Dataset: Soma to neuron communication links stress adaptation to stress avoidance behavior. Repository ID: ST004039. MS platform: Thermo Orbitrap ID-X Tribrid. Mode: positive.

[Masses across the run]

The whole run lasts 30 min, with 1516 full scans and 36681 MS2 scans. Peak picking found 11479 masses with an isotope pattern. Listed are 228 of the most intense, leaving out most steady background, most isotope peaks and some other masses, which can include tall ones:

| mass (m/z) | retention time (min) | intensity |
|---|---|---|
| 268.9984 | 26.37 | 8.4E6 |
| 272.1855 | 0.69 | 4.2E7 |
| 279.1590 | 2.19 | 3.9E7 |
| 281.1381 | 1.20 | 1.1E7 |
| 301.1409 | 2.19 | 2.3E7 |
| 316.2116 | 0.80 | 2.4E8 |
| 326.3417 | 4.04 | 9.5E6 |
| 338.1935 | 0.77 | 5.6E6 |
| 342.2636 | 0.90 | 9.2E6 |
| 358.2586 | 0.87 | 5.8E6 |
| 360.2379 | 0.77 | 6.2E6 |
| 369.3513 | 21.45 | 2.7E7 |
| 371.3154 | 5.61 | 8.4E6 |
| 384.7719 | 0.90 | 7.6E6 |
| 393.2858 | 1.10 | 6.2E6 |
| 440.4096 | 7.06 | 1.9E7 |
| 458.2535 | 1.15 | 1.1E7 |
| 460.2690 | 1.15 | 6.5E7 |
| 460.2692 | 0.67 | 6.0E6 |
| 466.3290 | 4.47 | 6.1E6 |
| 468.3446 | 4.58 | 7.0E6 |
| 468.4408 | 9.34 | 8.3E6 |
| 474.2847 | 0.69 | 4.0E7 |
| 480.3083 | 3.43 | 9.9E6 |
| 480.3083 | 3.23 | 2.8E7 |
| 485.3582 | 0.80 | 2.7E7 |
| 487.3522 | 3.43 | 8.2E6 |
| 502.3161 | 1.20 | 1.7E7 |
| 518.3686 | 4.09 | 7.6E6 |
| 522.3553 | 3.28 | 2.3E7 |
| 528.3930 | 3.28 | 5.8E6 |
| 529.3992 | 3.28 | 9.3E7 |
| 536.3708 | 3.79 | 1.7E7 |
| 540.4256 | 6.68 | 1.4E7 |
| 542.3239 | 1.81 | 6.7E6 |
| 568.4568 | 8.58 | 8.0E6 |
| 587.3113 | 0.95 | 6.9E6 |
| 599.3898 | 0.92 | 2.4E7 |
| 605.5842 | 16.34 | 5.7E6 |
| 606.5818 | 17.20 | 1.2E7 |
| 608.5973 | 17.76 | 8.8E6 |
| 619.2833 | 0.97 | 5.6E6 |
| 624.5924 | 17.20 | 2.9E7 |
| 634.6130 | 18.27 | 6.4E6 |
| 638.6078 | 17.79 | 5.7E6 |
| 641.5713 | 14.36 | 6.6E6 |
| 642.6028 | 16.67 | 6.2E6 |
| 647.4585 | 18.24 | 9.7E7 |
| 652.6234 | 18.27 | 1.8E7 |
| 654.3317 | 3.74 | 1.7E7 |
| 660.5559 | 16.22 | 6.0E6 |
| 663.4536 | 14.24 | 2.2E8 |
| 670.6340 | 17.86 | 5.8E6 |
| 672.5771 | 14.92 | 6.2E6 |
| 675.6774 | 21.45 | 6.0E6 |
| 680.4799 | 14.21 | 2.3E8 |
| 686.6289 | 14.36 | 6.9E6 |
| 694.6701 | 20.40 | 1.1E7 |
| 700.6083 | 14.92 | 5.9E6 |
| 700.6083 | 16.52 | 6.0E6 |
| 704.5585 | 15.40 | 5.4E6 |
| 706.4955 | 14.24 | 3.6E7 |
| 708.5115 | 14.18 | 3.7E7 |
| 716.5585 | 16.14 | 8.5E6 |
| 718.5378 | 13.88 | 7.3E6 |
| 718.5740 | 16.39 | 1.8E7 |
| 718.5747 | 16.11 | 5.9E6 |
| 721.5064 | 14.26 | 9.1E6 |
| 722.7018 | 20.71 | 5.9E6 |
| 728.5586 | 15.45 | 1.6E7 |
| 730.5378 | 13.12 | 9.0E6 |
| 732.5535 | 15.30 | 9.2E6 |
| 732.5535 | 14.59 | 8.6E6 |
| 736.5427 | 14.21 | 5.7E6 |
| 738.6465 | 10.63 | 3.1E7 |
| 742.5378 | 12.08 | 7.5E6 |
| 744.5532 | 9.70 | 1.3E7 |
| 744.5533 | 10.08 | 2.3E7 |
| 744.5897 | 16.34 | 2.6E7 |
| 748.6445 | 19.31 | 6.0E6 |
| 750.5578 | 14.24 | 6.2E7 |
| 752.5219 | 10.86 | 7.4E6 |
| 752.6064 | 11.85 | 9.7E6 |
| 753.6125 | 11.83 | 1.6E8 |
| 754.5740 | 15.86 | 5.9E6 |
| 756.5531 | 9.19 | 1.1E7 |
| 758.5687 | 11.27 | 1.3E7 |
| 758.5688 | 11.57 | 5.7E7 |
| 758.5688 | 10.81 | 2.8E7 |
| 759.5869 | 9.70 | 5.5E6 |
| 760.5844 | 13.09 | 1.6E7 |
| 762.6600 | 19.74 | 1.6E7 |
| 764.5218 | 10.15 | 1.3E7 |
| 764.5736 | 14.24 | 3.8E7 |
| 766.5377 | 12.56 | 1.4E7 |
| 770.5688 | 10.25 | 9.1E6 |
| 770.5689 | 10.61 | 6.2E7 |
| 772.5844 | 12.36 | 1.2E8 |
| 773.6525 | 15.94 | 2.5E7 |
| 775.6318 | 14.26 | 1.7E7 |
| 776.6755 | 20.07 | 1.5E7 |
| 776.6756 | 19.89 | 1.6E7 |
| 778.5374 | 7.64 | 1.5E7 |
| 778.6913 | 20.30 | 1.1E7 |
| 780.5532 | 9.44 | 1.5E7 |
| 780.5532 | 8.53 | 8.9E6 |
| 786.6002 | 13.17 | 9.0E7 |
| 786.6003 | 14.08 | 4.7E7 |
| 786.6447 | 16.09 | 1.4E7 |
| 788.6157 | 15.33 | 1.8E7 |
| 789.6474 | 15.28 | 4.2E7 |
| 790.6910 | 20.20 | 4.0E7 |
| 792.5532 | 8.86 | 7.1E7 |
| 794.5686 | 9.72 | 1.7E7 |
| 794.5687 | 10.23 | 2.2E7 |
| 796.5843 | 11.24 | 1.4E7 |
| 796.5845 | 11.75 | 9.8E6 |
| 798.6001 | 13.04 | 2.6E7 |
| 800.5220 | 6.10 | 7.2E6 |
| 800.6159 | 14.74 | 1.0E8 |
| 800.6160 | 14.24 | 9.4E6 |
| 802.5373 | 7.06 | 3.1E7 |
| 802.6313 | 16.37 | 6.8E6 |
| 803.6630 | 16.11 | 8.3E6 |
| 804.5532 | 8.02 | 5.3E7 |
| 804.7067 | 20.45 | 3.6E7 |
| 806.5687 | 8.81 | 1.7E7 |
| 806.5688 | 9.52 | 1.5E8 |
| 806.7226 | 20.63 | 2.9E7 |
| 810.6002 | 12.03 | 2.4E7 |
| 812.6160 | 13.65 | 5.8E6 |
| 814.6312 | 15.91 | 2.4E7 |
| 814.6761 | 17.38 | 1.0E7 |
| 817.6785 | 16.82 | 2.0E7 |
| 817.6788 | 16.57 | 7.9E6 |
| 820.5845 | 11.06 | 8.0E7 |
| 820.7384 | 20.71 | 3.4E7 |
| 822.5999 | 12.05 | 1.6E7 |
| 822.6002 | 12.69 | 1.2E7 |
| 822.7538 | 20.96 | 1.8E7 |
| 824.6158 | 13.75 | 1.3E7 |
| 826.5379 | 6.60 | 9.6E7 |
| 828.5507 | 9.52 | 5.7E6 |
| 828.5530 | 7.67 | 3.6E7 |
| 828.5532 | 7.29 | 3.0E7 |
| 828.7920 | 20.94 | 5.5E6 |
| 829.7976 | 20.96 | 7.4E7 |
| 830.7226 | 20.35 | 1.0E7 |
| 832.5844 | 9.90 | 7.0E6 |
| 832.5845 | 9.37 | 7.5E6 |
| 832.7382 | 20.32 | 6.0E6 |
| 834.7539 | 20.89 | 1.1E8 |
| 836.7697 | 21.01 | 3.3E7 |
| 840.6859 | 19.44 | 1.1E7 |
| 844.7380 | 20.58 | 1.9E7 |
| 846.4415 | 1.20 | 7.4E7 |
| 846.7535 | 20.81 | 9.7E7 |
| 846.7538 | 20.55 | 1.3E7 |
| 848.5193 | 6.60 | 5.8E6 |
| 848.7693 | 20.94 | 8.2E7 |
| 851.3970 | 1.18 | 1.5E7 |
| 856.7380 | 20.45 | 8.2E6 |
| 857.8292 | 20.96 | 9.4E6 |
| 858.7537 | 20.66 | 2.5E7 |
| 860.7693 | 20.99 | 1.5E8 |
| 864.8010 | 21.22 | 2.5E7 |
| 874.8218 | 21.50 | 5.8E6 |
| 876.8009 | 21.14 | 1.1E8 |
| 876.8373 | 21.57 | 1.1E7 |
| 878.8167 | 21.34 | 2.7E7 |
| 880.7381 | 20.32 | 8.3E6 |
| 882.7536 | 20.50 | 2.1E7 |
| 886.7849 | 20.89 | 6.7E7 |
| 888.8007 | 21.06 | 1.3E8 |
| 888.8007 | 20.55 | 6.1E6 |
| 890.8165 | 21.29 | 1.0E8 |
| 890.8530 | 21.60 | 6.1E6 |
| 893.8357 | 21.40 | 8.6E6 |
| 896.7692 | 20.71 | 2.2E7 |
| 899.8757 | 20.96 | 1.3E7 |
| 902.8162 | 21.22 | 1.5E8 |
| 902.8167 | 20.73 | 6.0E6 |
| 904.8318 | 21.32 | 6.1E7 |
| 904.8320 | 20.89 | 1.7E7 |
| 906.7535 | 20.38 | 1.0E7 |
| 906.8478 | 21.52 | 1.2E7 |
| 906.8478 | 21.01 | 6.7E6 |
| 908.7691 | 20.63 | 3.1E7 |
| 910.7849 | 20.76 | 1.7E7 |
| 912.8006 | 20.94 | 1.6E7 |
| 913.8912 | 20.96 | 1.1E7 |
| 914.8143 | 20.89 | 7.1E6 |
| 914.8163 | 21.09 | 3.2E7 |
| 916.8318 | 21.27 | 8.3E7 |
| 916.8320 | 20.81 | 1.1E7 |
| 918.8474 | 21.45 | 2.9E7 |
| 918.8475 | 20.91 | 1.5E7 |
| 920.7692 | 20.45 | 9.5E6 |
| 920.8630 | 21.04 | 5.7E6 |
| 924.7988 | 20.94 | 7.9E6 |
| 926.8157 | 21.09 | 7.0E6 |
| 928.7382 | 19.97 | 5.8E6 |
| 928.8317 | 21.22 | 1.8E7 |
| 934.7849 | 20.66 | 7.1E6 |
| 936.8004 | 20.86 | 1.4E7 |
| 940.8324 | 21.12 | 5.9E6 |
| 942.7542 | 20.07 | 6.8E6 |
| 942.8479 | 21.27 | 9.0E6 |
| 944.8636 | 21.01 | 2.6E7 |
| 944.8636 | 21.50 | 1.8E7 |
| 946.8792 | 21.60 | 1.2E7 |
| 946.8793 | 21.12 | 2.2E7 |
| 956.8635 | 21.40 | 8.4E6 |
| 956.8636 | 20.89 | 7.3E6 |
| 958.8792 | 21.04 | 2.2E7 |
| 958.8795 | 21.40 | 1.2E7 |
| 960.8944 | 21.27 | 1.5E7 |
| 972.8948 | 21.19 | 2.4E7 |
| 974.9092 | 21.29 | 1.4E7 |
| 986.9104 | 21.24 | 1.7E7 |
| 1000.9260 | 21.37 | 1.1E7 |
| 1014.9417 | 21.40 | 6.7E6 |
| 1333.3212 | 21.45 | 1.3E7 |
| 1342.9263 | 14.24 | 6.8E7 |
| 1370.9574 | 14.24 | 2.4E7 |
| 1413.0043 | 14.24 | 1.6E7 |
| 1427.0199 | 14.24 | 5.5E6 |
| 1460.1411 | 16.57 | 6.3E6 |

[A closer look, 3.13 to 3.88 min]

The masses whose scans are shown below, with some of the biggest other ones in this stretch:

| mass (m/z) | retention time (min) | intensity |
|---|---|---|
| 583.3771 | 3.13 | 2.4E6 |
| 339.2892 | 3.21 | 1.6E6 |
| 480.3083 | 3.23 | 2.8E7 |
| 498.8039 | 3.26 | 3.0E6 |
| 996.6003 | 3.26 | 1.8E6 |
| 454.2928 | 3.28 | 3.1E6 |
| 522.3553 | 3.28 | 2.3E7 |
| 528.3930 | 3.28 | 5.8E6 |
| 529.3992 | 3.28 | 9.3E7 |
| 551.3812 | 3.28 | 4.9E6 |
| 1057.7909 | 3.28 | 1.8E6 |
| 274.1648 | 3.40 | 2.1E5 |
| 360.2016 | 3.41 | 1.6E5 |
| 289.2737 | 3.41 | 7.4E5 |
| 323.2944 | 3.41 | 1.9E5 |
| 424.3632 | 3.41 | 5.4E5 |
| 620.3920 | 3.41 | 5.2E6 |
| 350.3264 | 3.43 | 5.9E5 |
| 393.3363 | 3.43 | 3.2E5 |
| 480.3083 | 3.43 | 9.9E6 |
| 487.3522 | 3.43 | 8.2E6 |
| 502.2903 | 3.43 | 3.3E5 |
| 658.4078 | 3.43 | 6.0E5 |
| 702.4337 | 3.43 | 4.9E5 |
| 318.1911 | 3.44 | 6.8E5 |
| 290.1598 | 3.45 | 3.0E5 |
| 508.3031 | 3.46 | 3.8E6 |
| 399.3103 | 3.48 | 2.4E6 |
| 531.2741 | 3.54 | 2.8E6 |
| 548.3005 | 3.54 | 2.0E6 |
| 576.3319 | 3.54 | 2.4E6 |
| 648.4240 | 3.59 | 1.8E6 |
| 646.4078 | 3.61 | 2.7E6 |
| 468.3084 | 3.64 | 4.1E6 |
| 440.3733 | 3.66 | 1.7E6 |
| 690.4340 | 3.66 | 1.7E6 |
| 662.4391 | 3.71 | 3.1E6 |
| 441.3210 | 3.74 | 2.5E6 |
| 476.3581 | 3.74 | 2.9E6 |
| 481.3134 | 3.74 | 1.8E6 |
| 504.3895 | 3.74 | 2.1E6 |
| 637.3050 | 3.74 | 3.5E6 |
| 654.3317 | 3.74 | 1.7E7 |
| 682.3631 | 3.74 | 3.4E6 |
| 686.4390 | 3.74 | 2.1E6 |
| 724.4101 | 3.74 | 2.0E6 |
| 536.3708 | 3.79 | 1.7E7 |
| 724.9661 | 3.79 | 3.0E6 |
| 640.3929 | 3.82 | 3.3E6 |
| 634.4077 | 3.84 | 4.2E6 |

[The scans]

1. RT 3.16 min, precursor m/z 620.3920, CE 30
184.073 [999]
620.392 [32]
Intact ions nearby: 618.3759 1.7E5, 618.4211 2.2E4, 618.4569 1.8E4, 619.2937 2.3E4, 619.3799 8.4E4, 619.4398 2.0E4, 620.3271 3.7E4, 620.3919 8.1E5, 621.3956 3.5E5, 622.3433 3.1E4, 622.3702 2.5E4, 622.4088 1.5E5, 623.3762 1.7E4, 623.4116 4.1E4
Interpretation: Composition C31H59NO9P+; not identified further. Confidence 0.97. Likely class: Glycerophospholipids.
Peak formulas, by exact mass: 620.392: C31H59NO9P+ (precursor); 184.073: C5H15NO4P+

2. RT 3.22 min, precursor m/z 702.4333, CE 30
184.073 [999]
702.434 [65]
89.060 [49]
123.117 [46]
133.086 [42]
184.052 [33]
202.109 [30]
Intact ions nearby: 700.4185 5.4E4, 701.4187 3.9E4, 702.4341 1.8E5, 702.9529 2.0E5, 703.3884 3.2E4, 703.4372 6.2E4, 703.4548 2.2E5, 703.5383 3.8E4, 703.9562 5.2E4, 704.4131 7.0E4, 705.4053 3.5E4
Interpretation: A weak lead: PS 30:3, C36H64NO10P, [M+H]+. Confidence 0.54. The spectrum may be mixed.
Peak formulas, by exact mass: 702.434: C36H65NO10P+ (precursor); 184.073: C5H15NO4P+; 123.117: C9H15+

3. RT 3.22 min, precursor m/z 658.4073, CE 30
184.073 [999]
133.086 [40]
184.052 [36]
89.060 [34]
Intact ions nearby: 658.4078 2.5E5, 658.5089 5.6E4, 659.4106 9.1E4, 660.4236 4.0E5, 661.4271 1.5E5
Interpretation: A weak lead: PS O-28:4, C34H60NO9P, [M+H]+. Confidence 0.57.
Peak formulas, by exact mass: 184.073: C5H15NO4P+

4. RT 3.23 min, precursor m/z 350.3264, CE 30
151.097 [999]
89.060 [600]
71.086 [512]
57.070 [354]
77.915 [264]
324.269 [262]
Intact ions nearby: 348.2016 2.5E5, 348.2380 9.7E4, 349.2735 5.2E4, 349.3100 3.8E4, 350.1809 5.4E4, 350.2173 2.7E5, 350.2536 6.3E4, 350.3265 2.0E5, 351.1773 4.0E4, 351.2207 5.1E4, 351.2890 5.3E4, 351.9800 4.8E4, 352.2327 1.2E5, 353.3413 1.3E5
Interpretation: [M+NH4]+ of C19H40O4; a weak lead is 2-[2-(2-tridecoxyethoxy)ethoxy]ethanol, CCCCCCCCCCCCCOCCOCCOCCO or something close to it. Confidence 0.64. Likely class: Organooxygen compounds. The spectrum may be mixed.
Peak formulas, by exact mass: 151.097: C6H15O4+; 71.086: C5H11+; 57.070: C4H9+

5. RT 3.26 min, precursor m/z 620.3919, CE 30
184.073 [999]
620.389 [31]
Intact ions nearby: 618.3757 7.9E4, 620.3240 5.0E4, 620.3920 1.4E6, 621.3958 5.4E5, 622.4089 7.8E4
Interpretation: Composition C31H59NO9P+; not identified further. Confidence 0.97. Likely class: Glycerophospholipids.
Peak formulas, by exact mass: 620.389: C31H59NO9P+ (precursor); 184.073: C5H15NO4P+

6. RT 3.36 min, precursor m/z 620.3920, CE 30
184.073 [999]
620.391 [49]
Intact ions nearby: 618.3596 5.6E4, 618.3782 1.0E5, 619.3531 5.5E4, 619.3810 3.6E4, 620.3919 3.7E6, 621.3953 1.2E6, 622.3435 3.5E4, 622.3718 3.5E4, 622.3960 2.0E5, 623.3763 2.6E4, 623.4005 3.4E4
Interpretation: Composition C31H59NO9P+; not identified further. Confidence 0.97. Likely class: Glycerophospholipids.
Peak formulas, by exact mass: 620.391: C31H59NO9P+ (precursor); 184.073: C5H15NO4P+

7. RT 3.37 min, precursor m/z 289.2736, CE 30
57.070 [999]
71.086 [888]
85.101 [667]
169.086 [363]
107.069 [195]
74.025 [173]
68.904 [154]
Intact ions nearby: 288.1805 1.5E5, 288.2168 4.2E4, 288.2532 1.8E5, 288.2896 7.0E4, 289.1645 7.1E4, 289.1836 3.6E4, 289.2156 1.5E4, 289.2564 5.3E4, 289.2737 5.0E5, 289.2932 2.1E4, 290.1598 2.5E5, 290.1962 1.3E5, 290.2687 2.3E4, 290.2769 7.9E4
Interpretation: Ion C17H37O3+, likely [M+H]+ of C17H36O3; structure open. Confidence 0.94. Likely class: Organooxygen compounds.
Peak formulas, by exact mass: 107.069: C4H11O3+; 85.101: C6H13+; 71.086: C5H11+; 57.070: C4H9+
Chance of each structure for C17H36O3 [M+H]+: 2-(2-tridecoxyethoxy)ethanol, CCCCCCCCCCCCCOCCOCCO (0.27); not listed (0.73)

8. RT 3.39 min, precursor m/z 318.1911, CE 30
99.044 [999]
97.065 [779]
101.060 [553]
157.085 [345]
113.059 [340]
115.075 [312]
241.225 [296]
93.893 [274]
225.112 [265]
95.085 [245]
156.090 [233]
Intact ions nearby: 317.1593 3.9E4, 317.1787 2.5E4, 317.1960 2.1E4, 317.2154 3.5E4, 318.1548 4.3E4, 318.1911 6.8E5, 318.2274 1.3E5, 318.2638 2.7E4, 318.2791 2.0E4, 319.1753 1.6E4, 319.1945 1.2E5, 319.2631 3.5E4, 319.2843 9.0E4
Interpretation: Ion formula probably C15H28NO6+. Confidence 0.87.
Peak formulas, by exact mass: 225.112: C12H17O4+; 157.085: C8H13O3+; 115.075: C6H11O2+; 113.059: C6H9O2+; 101.060: C5H9O2+; 99.044: C5H7O2+; 97.065: C6H9O+; 95.085: C7H11+

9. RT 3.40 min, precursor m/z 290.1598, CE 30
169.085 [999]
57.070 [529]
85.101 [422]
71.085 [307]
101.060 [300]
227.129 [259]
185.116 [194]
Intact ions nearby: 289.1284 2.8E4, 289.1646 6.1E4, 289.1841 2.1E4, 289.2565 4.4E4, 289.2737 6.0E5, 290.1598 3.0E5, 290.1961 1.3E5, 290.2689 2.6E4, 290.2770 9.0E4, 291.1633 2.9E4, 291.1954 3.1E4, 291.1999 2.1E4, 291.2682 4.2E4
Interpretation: Ion C13H24NO6+, likely [M+NH4]+ of C13H20O6; structure open. Confidence 0.87.
Peak formulas, by exact mass: 185.116: C10H17O3+; 169.085: C9H13O3+; 101.060: C5H9O2+; 85.101: C6H13+; 71.085: C5H11+; 57.070: C4H9+

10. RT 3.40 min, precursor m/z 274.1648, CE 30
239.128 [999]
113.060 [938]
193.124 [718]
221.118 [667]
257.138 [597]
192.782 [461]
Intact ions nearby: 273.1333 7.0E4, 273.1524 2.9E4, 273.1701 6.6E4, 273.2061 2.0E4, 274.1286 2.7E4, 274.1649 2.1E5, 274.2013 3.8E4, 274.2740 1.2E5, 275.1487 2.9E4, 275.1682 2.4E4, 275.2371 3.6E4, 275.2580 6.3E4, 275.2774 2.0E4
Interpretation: Ion C13H24NO5+, likely [M+NH4]+ of C13H20O5; structure open.

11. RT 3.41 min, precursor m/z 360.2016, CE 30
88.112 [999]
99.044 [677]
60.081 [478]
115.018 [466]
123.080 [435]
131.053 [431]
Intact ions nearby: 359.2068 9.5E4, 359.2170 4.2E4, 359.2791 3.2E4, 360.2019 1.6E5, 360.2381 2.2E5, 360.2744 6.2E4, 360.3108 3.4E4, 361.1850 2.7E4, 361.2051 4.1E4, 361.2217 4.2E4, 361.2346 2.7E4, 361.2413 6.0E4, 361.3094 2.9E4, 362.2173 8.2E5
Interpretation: Composition C17H30NO7+; not identified further. Another ion of the same compound would help confirm this. Confidence 0.91.
Peak formulas, by exact mass: 123.080: C8H11O+; 99.044: C5H7O2+; 88.112: C5H14N+; 60.081: C3H10N+

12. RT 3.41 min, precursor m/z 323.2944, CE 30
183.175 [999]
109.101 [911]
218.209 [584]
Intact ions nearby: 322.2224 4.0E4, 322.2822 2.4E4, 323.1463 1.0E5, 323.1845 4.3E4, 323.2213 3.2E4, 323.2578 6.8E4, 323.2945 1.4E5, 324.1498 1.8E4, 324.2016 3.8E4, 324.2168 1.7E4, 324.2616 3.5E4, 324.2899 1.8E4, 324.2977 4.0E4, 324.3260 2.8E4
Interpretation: Composition C21H39O2+; not identified further. Confidence 0.94.
Peak formulas, by exact mass: 183.175: C12H23O+; 109.101: C8H13+

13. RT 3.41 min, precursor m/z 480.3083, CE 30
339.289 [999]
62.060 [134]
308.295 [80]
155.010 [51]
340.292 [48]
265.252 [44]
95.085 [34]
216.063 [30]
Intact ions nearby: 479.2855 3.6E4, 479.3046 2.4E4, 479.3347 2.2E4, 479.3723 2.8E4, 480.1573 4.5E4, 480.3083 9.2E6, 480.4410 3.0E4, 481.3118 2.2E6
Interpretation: Fragments are those of a lysophosphatidylethanolamine. Mass fits LPE 18:1, C23H46NO7P, as [M+H]+.
Peak formulas, by exact mass: 339.289: C21H39O3+; 308.295: C20H38NO+; 265.252: C18H33O+; 155.010: C3H8O5P+; 62.060: C2H8NO+

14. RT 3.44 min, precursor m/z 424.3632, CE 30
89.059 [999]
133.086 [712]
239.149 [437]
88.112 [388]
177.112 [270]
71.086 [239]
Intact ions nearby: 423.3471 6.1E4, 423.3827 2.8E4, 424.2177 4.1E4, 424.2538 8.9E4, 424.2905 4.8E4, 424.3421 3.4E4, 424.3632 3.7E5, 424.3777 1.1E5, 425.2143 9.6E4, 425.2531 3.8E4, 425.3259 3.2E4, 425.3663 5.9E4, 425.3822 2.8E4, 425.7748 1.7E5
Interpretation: Composition C22H50NO6+; not identified further. Confidence 0.98. Likely class: Organooxygen compounds.
Peak formulas, by exact mass: 239.149: C10H23O6+; 71.086: C5H11+

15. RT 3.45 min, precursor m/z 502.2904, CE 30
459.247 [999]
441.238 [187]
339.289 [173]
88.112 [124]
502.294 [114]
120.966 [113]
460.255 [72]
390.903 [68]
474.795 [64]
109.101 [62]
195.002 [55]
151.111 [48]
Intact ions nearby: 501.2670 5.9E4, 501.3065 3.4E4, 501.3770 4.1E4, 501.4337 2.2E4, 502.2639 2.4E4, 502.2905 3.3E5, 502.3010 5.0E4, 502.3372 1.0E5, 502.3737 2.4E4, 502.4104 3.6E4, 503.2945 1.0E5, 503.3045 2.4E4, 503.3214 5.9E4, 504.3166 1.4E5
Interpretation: Comes out with scan 13, and the two masses fit one molecule, C23H46NO7P, as [M+H]+ there and [M+Na]+ here. Level 3: C23H46NO7P | [M+Na]+ | LPE 18:1 or isomer. Class: lysophosphatidylethanolamine.
Peak formulas, by exact mass: 502.294: C23H46NNaO7P+ (precursor); 459.247: C21H41NaO7P+; 441.238: C21H39NaO6P+; 339.289: C21H39O3+; 195.002: C3H9NaO6P+

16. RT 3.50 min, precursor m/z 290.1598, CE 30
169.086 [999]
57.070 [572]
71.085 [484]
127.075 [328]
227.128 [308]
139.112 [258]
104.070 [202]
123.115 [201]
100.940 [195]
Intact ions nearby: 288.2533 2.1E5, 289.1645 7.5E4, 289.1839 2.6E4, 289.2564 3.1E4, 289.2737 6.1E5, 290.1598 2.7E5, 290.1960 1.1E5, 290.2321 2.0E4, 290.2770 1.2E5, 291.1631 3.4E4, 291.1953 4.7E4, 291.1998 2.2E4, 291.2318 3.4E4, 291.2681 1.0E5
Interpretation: Ion formula probably C13H24NO6+. Confidence 0.70.
Peak formulas, by exact mass: 169.086: C9H13O3+; 139.112: C9H15O+; 127.075: C7H11O2+; 71.085: C5H11+; 57.070: C4H9+

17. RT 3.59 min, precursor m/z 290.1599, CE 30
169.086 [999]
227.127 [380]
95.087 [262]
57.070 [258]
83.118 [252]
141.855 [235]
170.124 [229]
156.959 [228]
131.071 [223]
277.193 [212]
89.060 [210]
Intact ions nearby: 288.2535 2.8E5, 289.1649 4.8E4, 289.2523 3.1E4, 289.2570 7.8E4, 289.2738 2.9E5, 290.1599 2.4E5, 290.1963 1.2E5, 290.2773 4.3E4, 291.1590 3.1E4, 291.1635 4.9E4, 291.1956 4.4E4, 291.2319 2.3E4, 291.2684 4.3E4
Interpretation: Composition C13H24NO6+; not identified further. This scan alone may not settle the call. Confidence 0.94.
Peak formulas, by exact mass: 227.127: C12H19O4+; 169.086: C9H13O3+; 131.071: C6H11O3+; 89.060: C4H9O2+; 57.070: C4H9+

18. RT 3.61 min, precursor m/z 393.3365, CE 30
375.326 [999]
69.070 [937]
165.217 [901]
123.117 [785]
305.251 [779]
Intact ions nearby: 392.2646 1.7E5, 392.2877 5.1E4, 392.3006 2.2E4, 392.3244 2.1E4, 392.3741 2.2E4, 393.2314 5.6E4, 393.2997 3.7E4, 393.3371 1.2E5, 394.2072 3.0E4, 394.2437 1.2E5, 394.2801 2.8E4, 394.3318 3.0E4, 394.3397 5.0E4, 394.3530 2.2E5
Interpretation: Ion formula probably C25H45O3+. This scan alone may not settle the call. Confidence 0.80. The spectrum may be mixed.
Peak formulas, by exact mass: 375.326: C25H43O2+; 123.117: C9H15+; 69.070: C5H9+
Chance of each structure for C25H44O3 [M+H]+: 4-hydroxy-3-icos-11-ynyl-5-methyloxolan-2-one, CCCCCCCCC#CCCCCCCCCCCC1C(=O)OC(C)C1O (0.11); 15-(3-methyl-5-pentylfuran-2-yl)pentadecanoic acid, CCCCCc1cc(C)c(CCCCCCCCCCCCCCC(=O)O)o1 (0.04); not listed (0.85)

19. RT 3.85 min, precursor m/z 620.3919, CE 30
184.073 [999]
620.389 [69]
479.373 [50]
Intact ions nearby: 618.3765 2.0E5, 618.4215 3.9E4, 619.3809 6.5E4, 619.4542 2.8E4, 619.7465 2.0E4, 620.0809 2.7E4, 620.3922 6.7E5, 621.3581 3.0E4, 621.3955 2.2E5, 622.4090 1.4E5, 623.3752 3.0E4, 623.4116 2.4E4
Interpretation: Composition C31H59NO9P+; not identified further. Confidence 0.96. Likely class: Glycerophospholipids.
Peak formulas, by exact mass: 620.389: C31H59NO9P+ (precursor); 479.373: C29H51O5+; 184.073: C5H15NO4P+

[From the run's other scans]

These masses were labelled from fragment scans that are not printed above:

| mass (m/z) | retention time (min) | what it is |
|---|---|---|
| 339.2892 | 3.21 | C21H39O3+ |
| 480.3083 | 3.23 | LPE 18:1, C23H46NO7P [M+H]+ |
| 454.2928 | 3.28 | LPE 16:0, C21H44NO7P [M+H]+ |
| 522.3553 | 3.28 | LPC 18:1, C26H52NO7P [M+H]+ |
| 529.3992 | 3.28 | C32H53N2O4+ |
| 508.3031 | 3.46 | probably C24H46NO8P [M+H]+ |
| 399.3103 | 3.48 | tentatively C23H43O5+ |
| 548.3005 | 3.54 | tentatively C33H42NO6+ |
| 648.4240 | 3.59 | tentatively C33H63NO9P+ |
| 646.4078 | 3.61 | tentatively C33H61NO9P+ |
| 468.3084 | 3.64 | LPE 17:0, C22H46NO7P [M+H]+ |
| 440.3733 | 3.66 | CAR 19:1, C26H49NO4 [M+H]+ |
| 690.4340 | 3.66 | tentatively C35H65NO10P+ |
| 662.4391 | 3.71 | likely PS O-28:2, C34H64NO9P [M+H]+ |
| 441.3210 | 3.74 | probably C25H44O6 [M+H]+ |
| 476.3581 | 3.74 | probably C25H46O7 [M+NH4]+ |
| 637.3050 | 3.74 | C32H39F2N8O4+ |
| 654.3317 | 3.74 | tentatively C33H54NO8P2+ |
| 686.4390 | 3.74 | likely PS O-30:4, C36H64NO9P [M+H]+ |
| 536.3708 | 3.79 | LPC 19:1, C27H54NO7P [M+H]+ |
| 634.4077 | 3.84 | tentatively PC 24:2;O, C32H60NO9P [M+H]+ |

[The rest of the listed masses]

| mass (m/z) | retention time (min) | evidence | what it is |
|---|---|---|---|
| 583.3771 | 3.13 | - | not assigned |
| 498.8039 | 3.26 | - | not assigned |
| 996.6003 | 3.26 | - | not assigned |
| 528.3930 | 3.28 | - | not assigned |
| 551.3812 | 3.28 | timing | probably [M+Na]+ of the molecule that gives 529.3992 (C32H52N2O4) |
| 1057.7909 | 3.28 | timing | probably [2M+H]+ of the molecule that gives 529.3992 (C32H52N2O4) |
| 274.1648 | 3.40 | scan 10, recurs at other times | probably C13H20O5 [M+NH4]+ (perhaps background, or a peak's tail) |
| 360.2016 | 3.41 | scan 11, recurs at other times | probably C17H30NO7+ (perhaps background, or a peak's tail) |
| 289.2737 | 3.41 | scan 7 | probably C17H36O3 [M+H]+ |
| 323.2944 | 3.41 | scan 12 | C21H39O2+ |
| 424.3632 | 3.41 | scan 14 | C22H50NO6+ |
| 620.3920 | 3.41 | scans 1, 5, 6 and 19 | C31H59NO9P+ |
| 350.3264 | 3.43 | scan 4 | tentatively 2-[2-(2-tridecoxyethoxy)ethoxy]ethanol or an isomer, C19H40O4 [M+NH4]+ (the spectrum may be mixed), usually a lab contaminant |
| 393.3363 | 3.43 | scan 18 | tentatively C25H45O3+ (the spectrum may be mixed) |
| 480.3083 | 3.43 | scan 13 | LPE 18:1, C23H46NO7P [M+H]+ |
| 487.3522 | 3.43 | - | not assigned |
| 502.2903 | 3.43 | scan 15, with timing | probably [M+Na]+ of the molecule that gives 480.3083 (LPE 18:1) |
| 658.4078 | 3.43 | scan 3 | tentatively PS O-28:4, C34H60NO9P [M+H]+ |
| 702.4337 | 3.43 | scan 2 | tentatively PS 30:3, C36H64NO10P [M+H]+ (the spectrum may be mixed) |
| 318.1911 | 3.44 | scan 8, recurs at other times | tentatively C15H28NO6+ (perhaps background, or a peak's tail) |
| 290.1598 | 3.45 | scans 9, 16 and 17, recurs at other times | probably C13H20O6 [M+NH4]+ (perhaps background, or a peak's tail) |
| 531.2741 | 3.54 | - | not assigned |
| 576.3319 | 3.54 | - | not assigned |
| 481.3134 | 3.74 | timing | probably [M+Na]+ of the molecule that gives 476.3581 (C25H46O7) |
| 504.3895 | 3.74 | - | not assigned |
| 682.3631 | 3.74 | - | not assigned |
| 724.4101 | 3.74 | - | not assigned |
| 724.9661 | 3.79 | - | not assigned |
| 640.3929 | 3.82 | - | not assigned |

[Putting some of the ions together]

- At 3.28 min, 3 masses probably come from one molecule, C32H52N2O4: 529.3992 [M+H]+, 551.3812 [M+Na]+ and 1057.7909 [2M+H]+.
- At 3.43 min, 2 masses probably come from one molecule, LPE 18:1 (C23H46NO7P): 480.3083 [M+H]+ and 502.2903 [M+Na]+.
- At 3.74 min, 2 masses probably come from one molecule, C25H46O7: 476.3581 [M+NH4]+ and 481.3134 [M+Na]+.